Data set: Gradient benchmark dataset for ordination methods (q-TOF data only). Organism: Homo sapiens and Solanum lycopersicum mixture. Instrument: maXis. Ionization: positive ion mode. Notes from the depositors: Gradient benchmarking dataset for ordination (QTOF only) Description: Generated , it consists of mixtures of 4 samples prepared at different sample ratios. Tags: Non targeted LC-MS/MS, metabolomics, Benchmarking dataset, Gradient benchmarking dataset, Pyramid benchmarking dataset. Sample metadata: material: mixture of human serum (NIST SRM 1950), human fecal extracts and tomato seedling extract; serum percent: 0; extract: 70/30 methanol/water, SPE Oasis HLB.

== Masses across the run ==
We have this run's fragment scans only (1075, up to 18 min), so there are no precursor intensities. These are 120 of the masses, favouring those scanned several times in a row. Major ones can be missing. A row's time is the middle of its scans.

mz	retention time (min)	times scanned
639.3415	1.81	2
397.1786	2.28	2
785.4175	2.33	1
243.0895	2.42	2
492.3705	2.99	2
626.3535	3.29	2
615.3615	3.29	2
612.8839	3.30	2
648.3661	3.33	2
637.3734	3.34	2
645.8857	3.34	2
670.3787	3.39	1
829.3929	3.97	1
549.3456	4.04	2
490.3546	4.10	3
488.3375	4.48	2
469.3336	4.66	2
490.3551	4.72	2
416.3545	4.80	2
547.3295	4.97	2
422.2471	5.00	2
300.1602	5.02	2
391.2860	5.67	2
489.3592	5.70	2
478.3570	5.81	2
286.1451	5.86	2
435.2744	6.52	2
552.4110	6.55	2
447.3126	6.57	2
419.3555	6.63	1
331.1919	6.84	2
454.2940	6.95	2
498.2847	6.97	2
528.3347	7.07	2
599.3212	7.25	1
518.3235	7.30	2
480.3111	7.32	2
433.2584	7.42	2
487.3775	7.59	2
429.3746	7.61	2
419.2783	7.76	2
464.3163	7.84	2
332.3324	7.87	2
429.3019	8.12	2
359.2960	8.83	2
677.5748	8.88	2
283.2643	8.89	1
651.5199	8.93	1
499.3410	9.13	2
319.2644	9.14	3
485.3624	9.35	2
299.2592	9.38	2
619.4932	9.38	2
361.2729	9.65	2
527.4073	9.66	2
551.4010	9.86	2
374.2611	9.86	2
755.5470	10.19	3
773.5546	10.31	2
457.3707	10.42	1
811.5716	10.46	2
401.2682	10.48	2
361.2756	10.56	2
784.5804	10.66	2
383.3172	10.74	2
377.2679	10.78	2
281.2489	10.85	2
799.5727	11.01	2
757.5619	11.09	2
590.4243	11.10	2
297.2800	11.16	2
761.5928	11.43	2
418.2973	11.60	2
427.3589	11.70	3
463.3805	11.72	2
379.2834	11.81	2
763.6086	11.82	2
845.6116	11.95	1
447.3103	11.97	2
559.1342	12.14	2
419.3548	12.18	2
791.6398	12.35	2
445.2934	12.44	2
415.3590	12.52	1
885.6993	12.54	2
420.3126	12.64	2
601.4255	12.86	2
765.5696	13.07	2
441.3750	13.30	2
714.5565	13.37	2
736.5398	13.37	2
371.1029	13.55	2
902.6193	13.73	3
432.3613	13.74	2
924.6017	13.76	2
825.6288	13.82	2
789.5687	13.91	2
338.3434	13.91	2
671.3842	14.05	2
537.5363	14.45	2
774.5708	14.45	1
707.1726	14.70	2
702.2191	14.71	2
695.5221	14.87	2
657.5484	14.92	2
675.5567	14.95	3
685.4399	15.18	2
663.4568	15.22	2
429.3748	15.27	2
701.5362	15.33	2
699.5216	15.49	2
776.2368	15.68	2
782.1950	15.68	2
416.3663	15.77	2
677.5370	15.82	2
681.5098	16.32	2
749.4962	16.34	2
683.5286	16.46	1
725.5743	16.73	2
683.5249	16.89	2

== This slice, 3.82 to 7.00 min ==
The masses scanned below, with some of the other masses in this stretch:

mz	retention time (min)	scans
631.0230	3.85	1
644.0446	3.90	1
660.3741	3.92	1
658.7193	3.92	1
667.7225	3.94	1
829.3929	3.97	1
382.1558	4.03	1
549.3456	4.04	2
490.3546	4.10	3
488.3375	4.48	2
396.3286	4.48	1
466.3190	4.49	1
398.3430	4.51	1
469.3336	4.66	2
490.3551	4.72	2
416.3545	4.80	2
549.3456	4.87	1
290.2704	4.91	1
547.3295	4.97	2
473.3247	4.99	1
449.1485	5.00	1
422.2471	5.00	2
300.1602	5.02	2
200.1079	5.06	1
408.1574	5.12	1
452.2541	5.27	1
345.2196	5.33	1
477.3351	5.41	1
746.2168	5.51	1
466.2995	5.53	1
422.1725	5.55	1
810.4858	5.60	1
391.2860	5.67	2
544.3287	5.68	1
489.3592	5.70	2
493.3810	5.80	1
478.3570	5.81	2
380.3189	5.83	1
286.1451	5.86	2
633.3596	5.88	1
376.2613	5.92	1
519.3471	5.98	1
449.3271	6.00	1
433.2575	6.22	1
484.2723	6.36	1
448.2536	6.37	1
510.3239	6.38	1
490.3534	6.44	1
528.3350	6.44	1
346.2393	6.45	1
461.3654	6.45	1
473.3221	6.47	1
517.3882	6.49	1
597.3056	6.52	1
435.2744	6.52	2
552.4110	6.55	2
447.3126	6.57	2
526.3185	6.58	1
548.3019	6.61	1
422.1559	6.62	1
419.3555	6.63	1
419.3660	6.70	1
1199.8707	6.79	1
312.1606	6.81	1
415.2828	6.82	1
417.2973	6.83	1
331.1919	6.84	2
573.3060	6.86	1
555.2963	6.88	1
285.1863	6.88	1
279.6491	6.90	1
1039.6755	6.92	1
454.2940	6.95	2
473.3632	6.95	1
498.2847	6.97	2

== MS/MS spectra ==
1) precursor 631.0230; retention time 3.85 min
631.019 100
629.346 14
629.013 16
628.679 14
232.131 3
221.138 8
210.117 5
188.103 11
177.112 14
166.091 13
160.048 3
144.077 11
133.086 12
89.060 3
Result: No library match. Formula: undetermined. Small ions: 144.077 C5H10N3O2+, 133.086 C6H13O3+.

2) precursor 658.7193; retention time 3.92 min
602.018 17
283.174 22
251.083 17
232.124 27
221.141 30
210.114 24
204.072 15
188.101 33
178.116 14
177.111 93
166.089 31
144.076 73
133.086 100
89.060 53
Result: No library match. Formula: undetermined. Small ions: 144.076 C5H10N3O2+, 133.086 C6H13O3+, 89.060 C4H9O2+.

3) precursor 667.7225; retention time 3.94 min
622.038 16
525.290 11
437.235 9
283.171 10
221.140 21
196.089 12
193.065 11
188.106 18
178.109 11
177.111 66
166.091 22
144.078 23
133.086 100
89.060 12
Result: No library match. Formula: undetermined. Small ions: 133.086 C6H13O3+, 89.060 C4H9O2+.

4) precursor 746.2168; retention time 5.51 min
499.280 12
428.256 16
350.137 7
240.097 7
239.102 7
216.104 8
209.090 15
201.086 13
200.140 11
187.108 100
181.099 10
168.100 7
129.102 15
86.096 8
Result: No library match. Formula: undetermined. Small ions: 129.102 C6H13N2O+, 86.096 C5H12N+.

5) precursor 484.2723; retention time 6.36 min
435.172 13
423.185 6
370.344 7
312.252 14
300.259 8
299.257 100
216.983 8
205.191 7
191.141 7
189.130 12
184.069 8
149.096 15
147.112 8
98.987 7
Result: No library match. Formula: undetermined. Small ions: 149.096 C10H13O+, 147.112 C6H15N2O2+.

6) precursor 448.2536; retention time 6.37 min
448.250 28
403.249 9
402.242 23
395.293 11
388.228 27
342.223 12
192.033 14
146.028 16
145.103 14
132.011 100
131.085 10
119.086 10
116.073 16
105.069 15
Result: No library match. Formula: undetermined. Small ions: 131.085 C10H11+.

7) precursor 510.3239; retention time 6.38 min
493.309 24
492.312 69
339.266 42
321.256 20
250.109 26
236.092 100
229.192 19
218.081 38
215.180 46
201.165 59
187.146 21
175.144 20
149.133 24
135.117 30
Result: Best ion formula, uncertain: C31H44NO5+. (p = 0.70).
Possible structures for C31H45NO6 [M+H-H2O]+ (probability): CC(CCC(=O)Nc1ccc(O)c(C(=O)O)c1)C1CCC2C3CCC4CC(O)CCC4(C)C3CC(O)C12C (in silico) (20%) | something else (80%)
Fragment ions: 492.312 C31H42NO4+ (loss of H2O) | 236.092 C12H14NO4+ | 218.081 C12H12NO3+ | 215.180 C16H23+ | 201.165 C15H21+ | 149.133 C11H17+ | 135.117 C10H15+

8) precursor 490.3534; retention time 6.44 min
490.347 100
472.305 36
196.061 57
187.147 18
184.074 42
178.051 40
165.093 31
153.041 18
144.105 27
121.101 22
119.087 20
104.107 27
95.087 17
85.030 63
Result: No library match. Formula: undetermined. Small ions: 121.101 C9H13+, 104.107 C5H14NO+.

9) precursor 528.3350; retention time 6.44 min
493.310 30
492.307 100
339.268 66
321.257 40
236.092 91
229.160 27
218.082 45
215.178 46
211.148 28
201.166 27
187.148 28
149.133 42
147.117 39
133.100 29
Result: Likely formula C31H45NO6 ([M+H]+, ion C31H46NO6+).

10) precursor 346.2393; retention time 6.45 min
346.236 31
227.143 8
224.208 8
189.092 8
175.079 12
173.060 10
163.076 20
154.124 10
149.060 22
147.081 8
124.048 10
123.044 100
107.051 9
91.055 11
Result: Ion formula C21H32NO3+; adduct and structure open. This scan alone may not settle the call. (p = 0.91).
Fragment ions: 346.236 precursor | 227.143 C16H19O+ | 189.092 C12H13O2+ | 173.060 C11H9O2+ | 163.076 C10H11O2+ | 149.060 C9H9O2+ | 147.081 C10H11O+ | 123.044 C7H7O2+

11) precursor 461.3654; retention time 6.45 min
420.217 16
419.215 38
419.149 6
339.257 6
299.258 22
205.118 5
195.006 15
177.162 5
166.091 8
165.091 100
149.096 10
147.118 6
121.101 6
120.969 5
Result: Best ion formula, uncertain: C29H49O4+. (p = 0.59).
Possible structures for C29H48O4 [M+H]+ (probability): 13'-carboxy-alpha-tocopherol, Cc1c(C)c2c(c(C)c1O)CCC(C)(CCCC(C)CCCC(C)CCCC(C)C(=O)O)O2 (52%) | something else (48%)
Fragment ions: 299.258 C18H35O3+ | 165.091 C10H13O2+ | 149.096 C10H13O+ | 147.118 C11H15+ | 121.101 C9H13+

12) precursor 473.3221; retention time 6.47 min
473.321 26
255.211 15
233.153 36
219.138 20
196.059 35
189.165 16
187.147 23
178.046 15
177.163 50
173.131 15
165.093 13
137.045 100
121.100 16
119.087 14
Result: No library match. Formula: undetermined.

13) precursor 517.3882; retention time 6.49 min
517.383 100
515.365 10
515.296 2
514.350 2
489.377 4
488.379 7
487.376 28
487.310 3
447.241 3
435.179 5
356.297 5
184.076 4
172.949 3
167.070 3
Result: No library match. Formula: undetermined. Losses from the precursor: CH2O to 487.376.

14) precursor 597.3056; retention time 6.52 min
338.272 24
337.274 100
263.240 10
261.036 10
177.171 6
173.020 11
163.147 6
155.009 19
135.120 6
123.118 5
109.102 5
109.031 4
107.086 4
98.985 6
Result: Tentatively the lipid LPI 18:2 (C27H49O12P, [M+H]+). This scan alone may not settle the call. (p = 0.59).
Fragment ions: 337.274 C21H37O3+ | 261.036 C6H14O9P+ | 107.086 C8H11+ | 98.985 H4O4P+

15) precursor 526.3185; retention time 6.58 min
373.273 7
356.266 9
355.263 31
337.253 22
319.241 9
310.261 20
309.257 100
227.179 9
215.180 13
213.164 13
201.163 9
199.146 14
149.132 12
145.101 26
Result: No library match. Formula: undetermined. Small ions: 149.132 C11H17+.

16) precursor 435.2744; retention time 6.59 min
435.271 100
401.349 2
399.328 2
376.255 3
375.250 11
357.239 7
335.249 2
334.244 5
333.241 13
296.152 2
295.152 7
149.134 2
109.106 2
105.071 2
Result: Best ion formula, uncertain: C23H40NaO6+. This scan alone may not settle the call. (p = 0.78).
Fragment ions: 435.271 precursor | 375.250 C21H36NaO4+ (loss of C2H4O2) | 357.239 C21H34NaO3+ (loss of C2H6O3) | 333.241 C21H33O3+ | 295.152 C14H24NaO5+

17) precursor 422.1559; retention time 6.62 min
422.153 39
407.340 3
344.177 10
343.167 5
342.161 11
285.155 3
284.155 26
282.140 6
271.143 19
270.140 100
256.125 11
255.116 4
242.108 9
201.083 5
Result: [M+H]+ of C20H24FN3O4S; a weak lead is CC(C)c1nc(N(C)S(C)(=O)=O)nc(-c2ccc(F)cc2)c1C=CC1OCCO1 or something close to it. (p = 0.52).
Fragment ions: 422.153 precursor | 344.177 C19H23FN3O2+ (loss of CH2O2S) | 342.161 C19H21FN3O2+ (loss of CH4O2S) | 284.155 C17H19FN3+ | 282.140 C17H17FN3+ | 270.140 C16H17FN3+ | 256.125 C15H15FN3+ | 242.108 C14H13FN3+ | 201.083 C12H10FN2+

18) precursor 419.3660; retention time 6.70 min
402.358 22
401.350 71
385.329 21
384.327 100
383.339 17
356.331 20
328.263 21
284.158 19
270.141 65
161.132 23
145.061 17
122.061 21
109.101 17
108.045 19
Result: Best ion formula, uncertain: C26H47N2O2+. This scan alone may not settle the call.

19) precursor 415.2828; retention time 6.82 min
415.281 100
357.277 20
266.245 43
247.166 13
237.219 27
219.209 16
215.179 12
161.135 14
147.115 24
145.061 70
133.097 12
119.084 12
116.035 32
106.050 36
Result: Best ion formula, uncertain: C24H40NaO4+. This scan alone may not settle the call.

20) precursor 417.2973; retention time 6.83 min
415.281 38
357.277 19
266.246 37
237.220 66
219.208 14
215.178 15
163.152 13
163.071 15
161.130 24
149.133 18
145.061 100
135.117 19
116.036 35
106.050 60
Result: Likely formula C21H40N2O6 ([M+H]+, ion C21H41N2O6+).

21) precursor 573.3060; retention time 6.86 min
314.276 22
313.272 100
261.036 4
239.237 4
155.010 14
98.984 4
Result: Ion formula C25H50O12P+; adduct and structure open.

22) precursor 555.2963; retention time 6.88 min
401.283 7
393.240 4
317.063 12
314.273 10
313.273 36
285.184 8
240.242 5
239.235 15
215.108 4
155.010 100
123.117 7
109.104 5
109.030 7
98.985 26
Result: Likely the lipid LPI 16:0 (C25H49O12P, [M+H-H2O]+). (p = 0.70).
Fragment ions: 401.283 C22H42O4P+ | 393.240 C19H38O6P+ | 317.063 C9H18O10P+ | 313.273 C19H37O3+ | 285.184 C19H25O2+ | 155.010 C3H8O5P+ | 123.117 C9H15+ | 98.985 H4O4P+

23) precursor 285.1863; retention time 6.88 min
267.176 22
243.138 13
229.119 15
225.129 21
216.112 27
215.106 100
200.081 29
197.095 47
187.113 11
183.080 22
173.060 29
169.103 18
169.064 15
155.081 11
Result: Best ion formula, uncertain: C19H25O2+. May be an in-source fragment.

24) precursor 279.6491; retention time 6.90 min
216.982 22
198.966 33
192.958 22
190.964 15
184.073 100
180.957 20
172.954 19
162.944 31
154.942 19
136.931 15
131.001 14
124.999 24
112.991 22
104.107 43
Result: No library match. Formula: undetermined.

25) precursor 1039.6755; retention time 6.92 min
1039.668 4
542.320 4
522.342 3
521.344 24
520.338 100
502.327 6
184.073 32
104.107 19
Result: Best ion formula, uncertain: C52H101N2O14P2+. Some main peaks are unassigned, so the spectrum may be mixed.

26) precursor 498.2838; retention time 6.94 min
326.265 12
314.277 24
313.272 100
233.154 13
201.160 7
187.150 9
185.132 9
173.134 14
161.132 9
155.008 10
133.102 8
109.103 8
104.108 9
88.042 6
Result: Ion formula C22H45NO9P+; adduct and structure open. This scan alone may not settle the call.

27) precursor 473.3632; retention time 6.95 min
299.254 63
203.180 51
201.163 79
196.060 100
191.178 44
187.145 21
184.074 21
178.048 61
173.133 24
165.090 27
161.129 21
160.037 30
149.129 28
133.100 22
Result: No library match. Formula: undetermined. Small ions: 173.133 C13H17+, 149.129 C6H17N2O2+.

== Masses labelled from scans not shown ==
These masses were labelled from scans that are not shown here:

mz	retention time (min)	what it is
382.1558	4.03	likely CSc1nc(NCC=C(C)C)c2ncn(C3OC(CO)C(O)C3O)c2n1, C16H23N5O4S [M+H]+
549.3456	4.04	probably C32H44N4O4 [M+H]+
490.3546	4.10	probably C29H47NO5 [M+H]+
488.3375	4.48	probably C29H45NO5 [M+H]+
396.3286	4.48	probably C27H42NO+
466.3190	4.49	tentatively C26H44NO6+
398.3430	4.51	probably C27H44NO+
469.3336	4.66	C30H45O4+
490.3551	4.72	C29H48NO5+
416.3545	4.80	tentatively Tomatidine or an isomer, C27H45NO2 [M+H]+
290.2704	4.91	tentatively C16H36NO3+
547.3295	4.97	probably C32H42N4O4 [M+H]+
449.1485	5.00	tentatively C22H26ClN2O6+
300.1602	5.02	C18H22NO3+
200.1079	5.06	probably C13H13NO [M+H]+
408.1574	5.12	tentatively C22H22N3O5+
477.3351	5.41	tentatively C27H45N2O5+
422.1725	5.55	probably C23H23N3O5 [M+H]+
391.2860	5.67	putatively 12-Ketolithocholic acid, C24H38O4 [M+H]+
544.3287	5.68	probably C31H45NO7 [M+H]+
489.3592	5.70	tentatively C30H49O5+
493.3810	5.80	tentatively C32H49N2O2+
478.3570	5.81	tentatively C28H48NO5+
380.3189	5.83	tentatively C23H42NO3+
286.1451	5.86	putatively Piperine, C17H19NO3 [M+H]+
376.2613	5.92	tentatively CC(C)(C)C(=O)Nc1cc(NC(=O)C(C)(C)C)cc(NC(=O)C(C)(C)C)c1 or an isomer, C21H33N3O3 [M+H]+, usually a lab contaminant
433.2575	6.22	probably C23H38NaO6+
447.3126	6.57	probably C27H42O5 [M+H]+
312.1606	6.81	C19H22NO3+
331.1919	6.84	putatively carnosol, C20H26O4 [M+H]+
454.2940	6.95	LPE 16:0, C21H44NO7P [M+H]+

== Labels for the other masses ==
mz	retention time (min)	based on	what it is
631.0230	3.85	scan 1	not assigned
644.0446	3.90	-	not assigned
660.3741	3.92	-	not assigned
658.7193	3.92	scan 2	not assigned
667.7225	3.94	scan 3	not assigned
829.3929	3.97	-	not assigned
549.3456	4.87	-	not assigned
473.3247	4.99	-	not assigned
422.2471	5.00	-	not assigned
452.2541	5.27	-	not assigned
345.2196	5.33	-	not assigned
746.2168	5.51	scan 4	not assigned
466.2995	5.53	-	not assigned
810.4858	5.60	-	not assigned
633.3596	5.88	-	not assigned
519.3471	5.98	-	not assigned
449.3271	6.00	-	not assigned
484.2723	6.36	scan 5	not assigned
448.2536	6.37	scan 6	not assigned
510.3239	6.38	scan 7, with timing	probably [M+H-H2O]+ of the molecule that gives 528.3350 (C31H45NO6)
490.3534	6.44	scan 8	not assigned
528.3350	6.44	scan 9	probably C31H45NO6 [M+H]+
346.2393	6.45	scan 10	probably C21H32NO3+
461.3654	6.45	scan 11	tentatively C29H49O4+
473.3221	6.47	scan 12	not assigned
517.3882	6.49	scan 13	not assigned
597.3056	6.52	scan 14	tentatively LPI 18:2, C27H49O12P [M+H]+
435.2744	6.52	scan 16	tentatively C23H40NaO6+
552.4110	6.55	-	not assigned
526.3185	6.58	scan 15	not assigned
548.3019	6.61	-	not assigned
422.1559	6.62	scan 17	tentatively CC(C)c1nc(N(C)S(C)(=O)=O)nc(-c2ccc(F)cc2)c1C=CC1OCCO1 or an isomer, C20H24FN3O4S [M+H]+
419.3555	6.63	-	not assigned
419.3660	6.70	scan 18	tentatively C26H47N2O2+
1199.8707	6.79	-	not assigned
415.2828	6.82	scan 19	tentatively C24H40NaO4+
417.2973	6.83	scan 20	probably C21H40N2O6 [M+H]+
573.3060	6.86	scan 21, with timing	probably [M+H]+ of the molecule that gives 555.2963 (likely LPI 16:0)
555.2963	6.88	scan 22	likely LPI 16:0, C25H49O12P [M+H-H2O]+
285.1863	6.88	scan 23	tentatively C19H25O2+
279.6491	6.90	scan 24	not assigned
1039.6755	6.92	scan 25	tentatively C52H101N2O14P2+ (the spectrum may be mixed)
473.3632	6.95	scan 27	not assigned
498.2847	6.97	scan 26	probably C22H45NO9P+

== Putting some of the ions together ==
- At 6.44 min, 2 masses probably come from one molecule, C31H45NO6: 528.3350 [M+H]+ and 510.3239 [M+H-H2O]+.
- At 6.88 min, 2 masses probably come from one molecule, likely LPI 16:0 (C25H49O12P): 555.2963 [M+H-H2O]+ and 573.3060 [M+H]+.